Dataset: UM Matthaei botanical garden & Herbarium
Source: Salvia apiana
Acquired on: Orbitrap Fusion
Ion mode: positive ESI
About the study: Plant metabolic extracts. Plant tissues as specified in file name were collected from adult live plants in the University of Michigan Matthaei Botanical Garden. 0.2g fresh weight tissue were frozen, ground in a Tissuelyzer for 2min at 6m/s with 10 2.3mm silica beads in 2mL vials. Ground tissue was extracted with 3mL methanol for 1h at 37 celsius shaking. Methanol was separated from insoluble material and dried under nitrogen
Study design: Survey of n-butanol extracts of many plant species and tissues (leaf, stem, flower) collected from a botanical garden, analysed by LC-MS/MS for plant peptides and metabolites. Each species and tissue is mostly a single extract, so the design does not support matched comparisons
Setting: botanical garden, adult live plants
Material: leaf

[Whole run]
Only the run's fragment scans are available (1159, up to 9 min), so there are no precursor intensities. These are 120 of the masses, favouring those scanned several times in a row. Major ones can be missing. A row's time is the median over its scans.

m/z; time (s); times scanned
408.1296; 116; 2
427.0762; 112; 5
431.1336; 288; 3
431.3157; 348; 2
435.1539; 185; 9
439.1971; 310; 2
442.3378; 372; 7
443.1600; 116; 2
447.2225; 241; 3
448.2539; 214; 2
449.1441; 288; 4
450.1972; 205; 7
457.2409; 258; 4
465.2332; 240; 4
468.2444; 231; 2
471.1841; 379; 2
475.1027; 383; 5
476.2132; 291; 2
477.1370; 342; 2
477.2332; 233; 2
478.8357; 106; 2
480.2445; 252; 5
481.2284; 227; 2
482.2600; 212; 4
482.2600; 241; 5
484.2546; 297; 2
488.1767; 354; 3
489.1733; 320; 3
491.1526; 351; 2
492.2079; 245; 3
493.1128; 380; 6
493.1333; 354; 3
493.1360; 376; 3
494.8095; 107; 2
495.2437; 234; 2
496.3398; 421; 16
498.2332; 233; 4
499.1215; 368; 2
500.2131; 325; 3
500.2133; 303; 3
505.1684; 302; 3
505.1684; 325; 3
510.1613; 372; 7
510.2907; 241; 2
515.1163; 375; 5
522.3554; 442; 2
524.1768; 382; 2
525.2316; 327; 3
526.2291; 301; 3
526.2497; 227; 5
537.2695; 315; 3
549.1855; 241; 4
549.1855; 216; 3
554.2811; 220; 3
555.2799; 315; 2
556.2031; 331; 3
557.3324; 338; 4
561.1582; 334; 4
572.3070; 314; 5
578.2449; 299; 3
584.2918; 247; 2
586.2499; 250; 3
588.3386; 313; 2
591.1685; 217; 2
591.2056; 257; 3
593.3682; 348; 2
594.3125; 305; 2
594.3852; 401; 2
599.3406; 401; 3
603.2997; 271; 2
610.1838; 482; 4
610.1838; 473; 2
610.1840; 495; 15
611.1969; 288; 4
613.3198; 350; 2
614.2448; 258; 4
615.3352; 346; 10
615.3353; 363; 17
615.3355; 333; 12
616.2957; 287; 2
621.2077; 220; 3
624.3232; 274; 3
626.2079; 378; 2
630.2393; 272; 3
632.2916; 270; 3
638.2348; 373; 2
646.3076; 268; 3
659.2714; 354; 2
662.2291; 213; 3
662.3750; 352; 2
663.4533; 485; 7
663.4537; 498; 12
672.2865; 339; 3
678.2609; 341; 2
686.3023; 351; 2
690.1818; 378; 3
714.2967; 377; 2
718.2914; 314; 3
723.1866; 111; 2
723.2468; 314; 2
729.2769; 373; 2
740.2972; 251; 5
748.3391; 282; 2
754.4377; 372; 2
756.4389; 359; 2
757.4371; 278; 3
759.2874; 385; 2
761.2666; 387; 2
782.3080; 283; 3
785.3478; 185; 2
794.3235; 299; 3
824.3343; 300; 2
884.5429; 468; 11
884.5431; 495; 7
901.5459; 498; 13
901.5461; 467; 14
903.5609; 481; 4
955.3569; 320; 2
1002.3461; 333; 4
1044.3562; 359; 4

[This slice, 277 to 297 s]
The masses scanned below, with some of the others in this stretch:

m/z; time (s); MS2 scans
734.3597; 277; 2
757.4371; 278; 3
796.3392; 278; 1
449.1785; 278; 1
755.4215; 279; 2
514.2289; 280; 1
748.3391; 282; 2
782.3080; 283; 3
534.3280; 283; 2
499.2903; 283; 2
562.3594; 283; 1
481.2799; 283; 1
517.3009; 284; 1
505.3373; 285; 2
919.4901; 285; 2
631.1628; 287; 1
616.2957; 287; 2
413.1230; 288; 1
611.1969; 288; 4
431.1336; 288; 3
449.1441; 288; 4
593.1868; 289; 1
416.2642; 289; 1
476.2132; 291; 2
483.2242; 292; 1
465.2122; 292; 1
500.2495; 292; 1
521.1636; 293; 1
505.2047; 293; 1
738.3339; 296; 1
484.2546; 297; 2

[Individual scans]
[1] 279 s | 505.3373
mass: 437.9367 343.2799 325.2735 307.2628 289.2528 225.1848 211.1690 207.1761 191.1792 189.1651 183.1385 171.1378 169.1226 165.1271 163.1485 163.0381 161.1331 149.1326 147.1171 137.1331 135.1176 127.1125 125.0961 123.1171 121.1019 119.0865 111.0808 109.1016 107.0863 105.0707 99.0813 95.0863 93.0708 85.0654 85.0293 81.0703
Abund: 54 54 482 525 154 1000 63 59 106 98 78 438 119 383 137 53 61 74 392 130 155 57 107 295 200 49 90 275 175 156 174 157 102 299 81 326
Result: Mass differences fit C6H12O6 to 325.2735. Ranked ion formulas (unconfirmed): C26H49O9+ 0.77. Top candidate: [M+H]+ of C26H48O9. If C26H49O9+: fragment formulas: 325.2735 C20H37O3+, 307.2628 C20H35O2+, 225.1848 C14H25O2+, 211.1690 C13H23O2+, 191.1792 C14H23+, 183.1385 C11H19O2+, 171.1378 C10H19O2+, 169.1226 C10H17O2+, 165.1271 C11H17O+, 163.1485 C12H19+, 163.0381 C9H7O3+, 161.1331 C12H17+, 149.1326 C11H17+, 147.1171 C11H15+, 137.1331 C10H17+, 135.1176 C10H15+, 127.1125 C8H15O+, 125.0961 C8H13O+, 123.1171 C9H15+, 121.1019 C9H13+, 119.0865 C9H11+, 111.0808 C7H11O+, 109.1016 C8H13+, 107.0863 C8H11+, 105.0707 C8H9+, 99.0813 C6H11O+, 95.0863 C7H11+, 93.0708 C7H9+, 85.0654 C5H9O+, 85.0293 C4H5O2+, 81.0703 C6H9+. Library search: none.

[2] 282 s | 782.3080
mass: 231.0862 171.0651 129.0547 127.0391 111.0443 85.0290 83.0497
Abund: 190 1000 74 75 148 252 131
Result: Low-mass fragments fit 129.0547 C6H9O3+, 127.0391 C6H7O3+, 111.0443 C6H7O2+, 85.0290 C4H5O2+, 83.0497 C5H7O+. Formula: undetermined. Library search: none.

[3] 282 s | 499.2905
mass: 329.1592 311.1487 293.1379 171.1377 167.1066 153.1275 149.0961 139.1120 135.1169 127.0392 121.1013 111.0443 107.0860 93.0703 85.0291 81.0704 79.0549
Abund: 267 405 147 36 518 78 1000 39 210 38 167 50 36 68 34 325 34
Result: Ion formula C26H43O9+; adduct and structure open.
Assigned peaks: 81.0704 C6H9+; 93.0703 C7H9+; 111.0443 C6H7O2+; 121.1013 C9H13+; 135.1169 C10H15+; 149.0961 C10H13O+; 153.1275 C10H17O+; 167.1066 C10H15O2+; 293.1379 C16H21O5+; 311.1487 C16H23O6+ loss of C10H20O3; 329.1592 C16H25O7+ loss of C10H18O2

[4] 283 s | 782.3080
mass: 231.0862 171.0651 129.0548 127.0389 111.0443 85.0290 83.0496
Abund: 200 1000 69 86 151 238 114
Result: Low-mass fragments fit 129.0548 C6H9O3+, 111.0443 C6H7O2+, 85.0290 C4H5O2+, 83.0496 C5H7O+. Formula: undetermined. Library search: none.

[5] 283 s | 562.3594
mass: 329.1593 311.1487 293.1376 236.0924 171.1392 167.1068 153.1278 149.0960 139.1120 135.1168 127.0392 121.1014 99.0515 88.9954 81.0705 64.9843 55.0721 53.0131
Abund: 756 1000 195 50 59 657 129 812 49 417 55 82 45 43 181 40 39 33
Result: Low-mass fragments fit 153.1278 C10H17O+, 135.1168 C10H15+, 127.0392 C6H7O3+, 121.1014 C9H13+, 81.0705 C6H9+. Formula: undetermined. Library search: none.

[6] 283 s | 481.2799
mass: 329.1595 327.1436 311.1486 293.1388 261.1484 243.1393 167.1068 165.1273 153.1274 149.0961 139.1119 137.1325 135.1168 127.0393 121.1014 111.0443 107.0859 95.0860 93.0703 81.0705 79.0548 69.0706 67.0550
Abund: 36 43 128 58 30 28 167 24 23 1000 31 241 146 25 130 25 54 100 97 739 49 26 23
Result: Ion formula C26H41O8+; adduct and structure open. This ion alone may not settle the call.
Assigned peaks: 79.0548 C6H7+; 81.0705 C6H9+; 93.0703 C7H9+; 95.0860 C7H11+; 107.0859 C8H11+; 121.1014 C9H13+; 135.1168 C10H15+; 137.1325 C10H17+; 149.0961 C10H13O+; 167.1068 C10H15O2+; 293.1388 C16H21O5+ loss of C10H20O3; 311.1486 C16H23O6+ loss of C10H18O2; 327.1436 C16H23O7+ loss of C10H18O

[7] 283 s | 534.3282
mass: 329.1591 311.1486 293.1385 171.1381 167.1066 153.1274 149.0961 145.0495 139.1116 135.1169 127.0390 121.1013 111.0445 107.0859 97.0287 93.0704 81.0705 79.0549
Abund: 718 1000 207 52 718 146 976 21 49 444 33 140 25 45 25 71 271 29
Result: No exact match. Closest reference: Cuniloside, CC(C)(O)C1CC=C(C(=O)OCC2OC(OC(=O)C3=CCC(C(C)(C)O)CC3)C(O)C(O)C2O)CC1 ([M+NH4]+ 530.2960), shifted by +4.0313 (+H4). So [M+NH4]+ of C26H44O10. Most simply four more hydrogens, position undetermined. The formula is firmer than the structure.
Assigned peaks: 79.0549 C6H7+; 81.0705 C6H9+; 93.0704 C7H9+; 97.0287 C5H5O2+; 107.0859 C8H11+; 111.0445 C6H7O2+; 121.1013 C9H13+; 127.0390 C6H7O3+; 135.1169 C10H15+; 139.1116 C9H15O+; 145.0495 C6H9O4+; 149.0961 C10H13O+; 153.1274 C10H17O+; 167.1066 C10H15O2+; 171.1381 C10H19O2+; 293.1385 C16H21O5+; 329.1591 C16H25O7+

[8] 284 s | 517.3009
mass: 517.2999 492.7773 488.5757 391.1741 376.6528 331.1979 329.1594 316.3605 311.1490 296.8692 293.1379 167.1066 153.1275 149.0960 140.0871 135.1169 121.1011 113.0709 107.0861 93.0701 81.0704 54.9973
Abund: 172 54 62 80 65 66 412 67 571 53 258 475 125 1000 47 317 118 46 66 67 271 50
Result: Comes out with scan 7, and together they fit one molecule, C26H44O10, as [M+NH4]+ there and [M+H]+ here. So this ion is probably C26H45O10+.
Assigned peaks: 81.0704 C6H9+; 93.0701 C7H9+; 107.0861 C8H11+; 121.1011 C9H13+; 135.1169 C10H15+; 149.0960 C10H13O+; 153.1275 C10H17O+; 167.1066 C10H15O2+; 311.1490 C16H23O6+; 329.1594 C16H25O7+ loss of C10H20O3; 517.2999 precursor

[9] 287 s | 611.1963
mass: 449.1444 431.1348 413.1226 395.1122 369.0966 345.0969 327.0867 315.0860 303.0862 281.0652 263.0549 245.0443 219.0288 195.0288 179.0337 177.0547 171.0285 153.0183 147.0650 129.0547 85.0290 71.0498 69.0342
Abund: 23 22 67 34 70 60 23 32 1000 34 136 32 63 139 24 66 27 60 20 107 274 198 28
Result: [M+H]+ of C28H34O15: Neohesperidin, COc1ccc(C2CC(=O)c3c(O)cc(OC4OC(CO)C(O)C(O)C4OC4OC(C)C(O)C(O)C4O)cc3O2)cc1O, or an isomer much like it. Class: Flavonoids.
Assigned peaks: 71.0498 C4H7O+; 85.0290 C4H5O2+; 129.0547 C6H9O3+; 153.0183 C7H5O4+; 177.0547 C10H9O3+; 195.0288 C9H7O5+; 219.0288 C11H7O5+; 263.0549 C13H11O6+; 303.0862 C16H15O6+; 345.0969 C18H17O7+; 369.0966 C20H17O7+; 413.1226 C22H21O8+ loss of C6H14O7

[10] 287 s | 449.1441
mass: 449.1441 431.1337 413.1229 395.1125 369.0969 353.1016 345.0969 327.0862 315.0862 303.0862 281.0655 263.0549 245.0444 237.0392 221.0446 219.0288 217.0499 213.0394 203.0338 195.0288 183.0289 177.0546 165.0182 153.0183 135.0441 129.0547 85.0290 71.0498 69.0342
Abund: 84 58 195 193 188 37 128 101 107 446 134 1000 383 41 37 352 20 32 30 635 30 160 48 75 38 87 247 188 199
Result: Ion formula C22H25O10+; adduct and structure open. Class: Flavonoids.
Assigned peaks: 69.0342 C4H5O+; 71.0498 C4H7O+; 85.0290 C4H5O2+; 129.0547 C6H9O3+; 153.0183 C7H5O4+; 165.0182 C8H5O4+; 177.0546 C10H9O3+; 195.0288 C9H7O5+; 219.0288 C11H7O5+; 237.0392 C11H9O6+; 245.0444 C13H9O5+; 263.0549 C13H11O6+ loss of C9H14O4; 281.0655 C13H13O7+ loss of C9H12O3; 303.0862 C16H15O6+ loss of C6H10O4; 315.0862 C17H15O6+ loss of C5H10O4; 327.0862 C18H15O6+ loss of C4H10O4; 345.0969 C18H17O7+ loss of C4H8O3; 369.0969 C20H17O7+; 395.1125 C22H19O7+ loss of 3 H2O; 413.1229 C22H21O8+ loss of 2 H2O; 431.1337 C22H23O9+ loss of H2O; 449.1441 precursor

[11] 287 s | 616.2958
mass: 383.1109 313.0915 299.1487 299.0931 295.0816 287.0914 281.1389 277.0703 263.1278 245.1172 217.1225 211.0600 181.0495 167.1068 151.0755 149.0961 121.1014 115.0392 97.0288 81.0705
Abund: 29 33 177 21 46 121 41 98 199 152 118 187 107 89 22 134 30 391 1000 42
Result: Best ion formula, uncertain: C29H46NO13+.
Assigned peaks: 81.0705 C6H9+; 97.0288 C5H5O2+; 115.0392 C5H7O3+; 149.0961 C10H13O+; 167.1068 C10H15O2+; 181.0495 C9H9O4+; 211.0600 C10H11O5+; 217.1225 C14H17O2+; 245.1172 C15H17O3+; 263.1278 C15H19O4+; 277.0703 C14H13O6+; 281.1389 C15H21O5+; 287.0914 C16H15O5+; 295.0816 C14H15O7+; 299.1487 C15H23O6+

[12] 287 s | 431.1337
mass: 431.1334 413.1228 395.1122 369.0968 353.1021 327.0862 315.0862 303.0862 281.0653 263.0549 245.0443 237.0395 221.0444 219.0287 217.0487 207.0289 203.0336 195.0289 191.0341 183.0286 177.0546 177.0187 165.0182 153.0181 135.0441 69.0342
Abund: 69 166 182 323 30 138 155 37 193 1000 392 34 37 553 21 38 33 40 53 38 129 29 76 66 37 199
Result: Ion formula C22H23O9+; adduct and structure open. Class: Flavonoids.
Assigned peaks: 69.0342 C4H5O+; 153.0181 C7H5O4+; 165.0182 C8H5O4+; 177.0546 C10H9O3+; 191.0341 C10H7O4+; 195.0289 C9H7O5+; 219.0287 C11H7O5+; 245.0443 C13H9O5+ loss of C9H14O4; 263.0549 C13H11O6+ loss of C9H12O3; 281.0653 C13H13O7+ loss of C9H10O2; 315.0862 C17H15O6+ loss of C5H8O3; 327.0862 C18H15O6+ loss of C4H8O3; 369.0968 C20H17O7+ loss of C2H6O2; 395.1122 C22H19O7+ loss of 2 H2O; 413.1228 C22H21O8+ loss of H2O; 431.1334 precursor

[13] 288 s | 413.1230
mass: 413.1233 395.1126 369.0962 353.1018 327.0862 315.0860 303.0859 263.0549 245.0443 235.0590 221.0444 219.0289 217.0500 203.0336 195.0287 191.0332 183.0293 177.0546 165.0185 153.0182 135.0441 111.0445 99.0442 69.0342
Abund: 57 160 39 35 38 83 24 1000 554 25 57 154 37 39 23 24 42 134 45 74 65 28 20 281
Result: Ion formula C22H21O8+; adduct and structure open.
Assigned peaks: 69.0342 C4H5O+; 135.0441 C8H7O2+; 153.0182 C7H5O4+; 165.0185 C8H5O4+; 177.0546 C10H9O3+; 183.0293 C8H7O5+; 219.0289 C11H7O5+ loss of C11H14O3; 221.0444 C11H9O5+ loss of C11H12O3; 245.0443 C13H9O5+ loss of C9H12O3; 263.0549 C13H11O6+ loss of C9H10O2; 315.0860 C17H15O6+ loss of C5H6O2; 395.1126 C22H19O7+ loss of H2O; 413.1233 precursor

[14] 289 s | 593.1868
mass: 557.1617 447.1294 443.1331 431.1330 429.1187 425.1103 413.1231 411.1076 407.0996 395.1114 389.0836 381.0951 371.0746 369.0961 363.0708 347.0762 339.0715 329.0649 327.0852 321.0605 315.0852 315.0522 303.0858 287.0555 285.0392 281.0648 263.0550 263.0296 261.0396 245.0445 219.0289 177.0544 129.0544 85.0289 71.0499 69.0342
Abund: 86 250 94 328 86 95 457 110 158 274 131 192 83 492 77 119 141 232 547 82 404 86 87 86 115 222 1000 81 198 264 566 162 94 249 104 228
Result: Ion formula C28H33O14+; adduct and structure open.
Assigned peaks: 69.0342 C4H5O+; 71.0499 C4H7O+; 85.0289 C4H5O2+; 129.0544 C6H9O3+; 177.0544 C10H9O3+; 219.0289 C11H7O5+; 245.0445 C13H9O5+; 261.0396 C13H9O6+; 263.0550 C13H11O6+; 281.0648 C13H13O7+; 285.0392 C15H9O6+; 287.0555 C15H11O6+; 303.0858 C16H15O6+; 315.0852 C17H15O6+; 321.0605 C15H13O8+; 327.0852 C18H15O6+; 329.0649 C17H13O7+; 339.0715 C15H15O9+; 347.0762 C17H15O8+; 363.0708 C17H15O9+; 369.0961 C20H17O7+; 371.0746 C19H15O8+; 381.0951 C21H17O7+; 395.1114 C22H19O7+ loss of C6H14O7; 407.0996 C19H19O10+ loss of C9H14O4; 411.1076 C22H19O8+ loss of C6H14O6; 413.1231 C22H21O8+ loss of C6H12O6; 425.1103 C19H21O11+ loss of C9H12O3; 429.1187 C22H21O9+ loss of C6H12O5; 431.1330 C22H23O9+ loss of C6H10O5; 443.1331 C23H23O9+ loss of C5H10O5; 447.1294 C22H23O10+ loss of C6H10O4

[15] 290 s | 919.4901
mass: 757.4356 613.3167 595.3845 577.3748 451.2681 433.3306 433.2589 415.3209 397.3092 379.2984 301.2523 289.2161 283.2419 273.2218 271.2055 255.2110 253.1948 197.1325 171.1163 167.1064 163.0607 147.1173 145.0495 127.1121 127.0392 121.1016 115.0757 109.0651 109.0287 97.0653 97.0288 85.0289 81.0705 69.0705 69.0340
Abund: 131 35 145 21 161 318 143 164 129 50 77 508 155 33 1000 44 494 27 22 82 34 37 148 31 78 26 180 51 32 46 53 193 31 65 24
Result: Ion formula C45H75O19+; adduct and structure open. Class: Steroids and steroid derivatives.
Structure candidates for C45H74O19 [M+H]+, most likely first: 0.04 CC(CCC1(O)OC2CC3C4CC=C5CC(OC6OC(CO)C(OC7OC(CO)C(O)C(O)C7O)C(O)C6O)CCC5(C)C4CCC3(C)C2C1C)COC1OC(CO)C(O)C(O)C1O; 0.04 Melongoside O, CC(CCC1(O)OC2CC3C4CC=C5CC(OC6OC(CO)C(O)C(OC7OC(CO)C(O)C(O)C7O)C6O)CCC5(C)C4CCC3(C)C2C1C)COC1OC(CO)C(O)C(O)C1O; 0.03 CC(CCC1(O)OC2CC3C4CC=C5CC(OC6OC(CO)C(O)C(O)C6OC6OC(CO)C(O)C(O)C6O)CCC5(C)C4CCC3(C)C2C1C)COC1OC(CO)C(O)C(O)C1O; 0.89 other
Assigned peaks: 69.0705 C5H9+; 85.0289 C4H5O2+; 97.0288 C5H5O2+; 97.0653 C6H9O+; 109.0651 C7H9O+; 115.0757 C6H11O2+; 127.0392 C6H7O3+; 145.0495 C6H9O4+; 167.1064 C10H15O2+; 253.1948 C19H25+; 255.2110 C19H27+; 271.2055 C19H27O+; 283.2419 C21H31+; 289.2161 C19H29O2+; 301.2523 C21H33O+; 379.2984 C27H39O+; 397.3092 C27H41O2+; 415.3209 C27H43O3+; 433.2589 C25H37O6+; 433.3306 C27H45O4+; 451.2681 C25H39O7+; 595.3845 C33H55O9+; 757.4356 C39H65O14+ loss of C6H10O5

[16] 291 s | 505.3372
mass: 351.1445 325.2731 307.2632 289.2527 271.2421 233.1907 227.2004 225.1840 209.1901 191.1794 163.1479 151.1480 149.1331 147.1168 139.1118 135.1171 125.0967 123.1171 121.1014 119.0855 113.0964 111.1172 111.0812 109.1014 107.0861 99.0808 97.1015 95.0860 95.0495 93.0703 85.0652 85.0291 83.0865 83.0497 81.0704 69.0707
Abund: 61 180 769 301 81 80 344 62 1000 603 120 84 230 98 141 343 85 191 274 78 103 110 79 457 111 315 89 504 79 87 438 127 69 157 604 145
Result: Mass differences fit C6H12O6 to 325.2731. Ranked ion formulas (unconfirmed): C26H49O9+ 0.76. Top candidate: [M+H]+ of C26H48O9. If C26H49O9+: assigned product ions: 325.2731 C20H37O3+, 307.2632 C20H35O2+, 271.2421 C20H31+, 233.1907 C16H25O+, 227.2004 C14H27O2+, 225.1840 C14H25O2+, 209.1901 C14H25O+, 191.1794 C14H23+, 163.1479 C12H19+, 151.1480 C11H19+, 149.1331 C11H17+, 147.1168 C11H15+, 139.1118 C9H15O+, 135.1171 C10H15+, 125.0967 C8H13O+, 123.1171 C9H15+, 121.1014 C9H13+, 119.0855 C9H11+, 113.0964 C7H13O+, 111.1172 C8H15+, 111.0812 C7H11O+, 109.1014 C8H13+, 107.0861 C8H11+, 99.0808 C6H11O+, 97.1015 C7H13+, 95.0860 C7H11+, 95.0495 C6H7O+, 93.0703 C7H9+, 85.0652 C5H9O+, 85.0291 C4H5O2+, 83.0865 C6H11+, 83.0497 C5H7O+, 81.0704 C6H9+, 69.0707 C5H9+. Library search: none.

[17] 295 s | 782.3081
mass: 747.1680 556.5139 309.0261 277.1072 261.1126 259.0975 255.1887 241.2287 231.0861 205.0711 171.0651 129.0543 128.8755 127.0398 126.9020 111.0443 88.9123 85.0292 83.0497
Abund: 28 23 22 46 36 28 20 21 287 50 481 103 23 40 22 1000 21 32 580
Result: C33H52NO20+; most likely C33H48O20 as [M+NH4]+. No structure assigned. This scan alone may not settle the call.
Assigned peaks: 83.0497 C5H7O+; 111.0443 C6H7O2+; 127.0398 C6H7O3+; 129.0543 C6H9O3+; 171.0651 C8H11O4+; 205.0711 C8H13O6+; 231.0861 C10H15O6+; 277.1072 C15H17O5+

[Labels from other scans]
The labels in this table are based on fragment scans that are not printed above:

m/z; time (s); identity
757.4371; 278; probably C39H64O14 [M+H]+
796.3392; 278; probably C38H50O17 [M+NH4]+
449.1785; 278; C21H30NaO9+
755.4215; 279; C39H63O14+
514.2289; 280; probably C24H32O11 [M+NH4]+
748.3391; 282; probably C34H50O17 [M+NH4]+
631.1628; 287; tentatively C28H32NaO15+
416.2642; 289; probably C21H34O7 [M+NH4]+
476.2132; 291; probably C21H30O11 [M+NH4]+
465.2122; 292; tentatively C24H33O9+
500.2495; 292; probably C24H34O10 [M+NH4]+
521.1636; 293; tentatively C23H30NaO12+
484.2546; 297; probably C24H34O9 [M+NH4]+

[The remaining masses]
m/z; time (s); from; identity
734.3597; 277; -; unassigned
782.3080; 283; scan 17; probably C33H48O20 [M+NH4]+
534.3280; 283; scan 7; probably C26H44O10 [M+NH4]+
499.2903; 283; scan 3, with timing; probably [M+H-H2O]+ of the molecule that gives 534.3280 (C26H44O10)
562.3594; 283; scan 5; unassigned
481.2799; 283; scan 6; probably C26H41O8+
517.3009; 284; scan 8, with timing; probably [M+H]+ of the molecule that gives 534.3280 (C26H44O10)
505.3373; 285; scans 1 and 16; unassigned
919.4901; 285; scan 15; C45H75O19+
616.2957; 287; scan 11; tentatively C29H46NO13+
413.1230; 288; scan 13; C22H21O8+
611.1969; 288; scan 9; Neohesperidin or an isomer, C28H34O15 [M+H]+
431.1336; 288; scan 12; C22H23O9+
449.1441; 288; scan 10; C22H25O10+
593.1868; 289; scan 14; C28H33O14+
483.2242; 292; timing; probably [M+H]+ of the molecule that gives 500.2495 (C24H34O10)
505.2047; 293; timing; probably [M+Na]+ of the molecule that gives 500.2495 (C24H34O10)
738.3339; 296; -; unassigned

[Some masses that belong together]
- At 283 s, 3 masses probably come from one molecule, C26H44O10: 534.3280 [M+NH4]+, 517.3009 [M+H]+ and 499.2903 [M+H-H2O]+.
- At 292 s, 3 masses probably come from one molecule, C24H34O10: 500.2495 [M+NH4]+, 483.2242 [M+H]+ and 505.2047 [M+Na]+.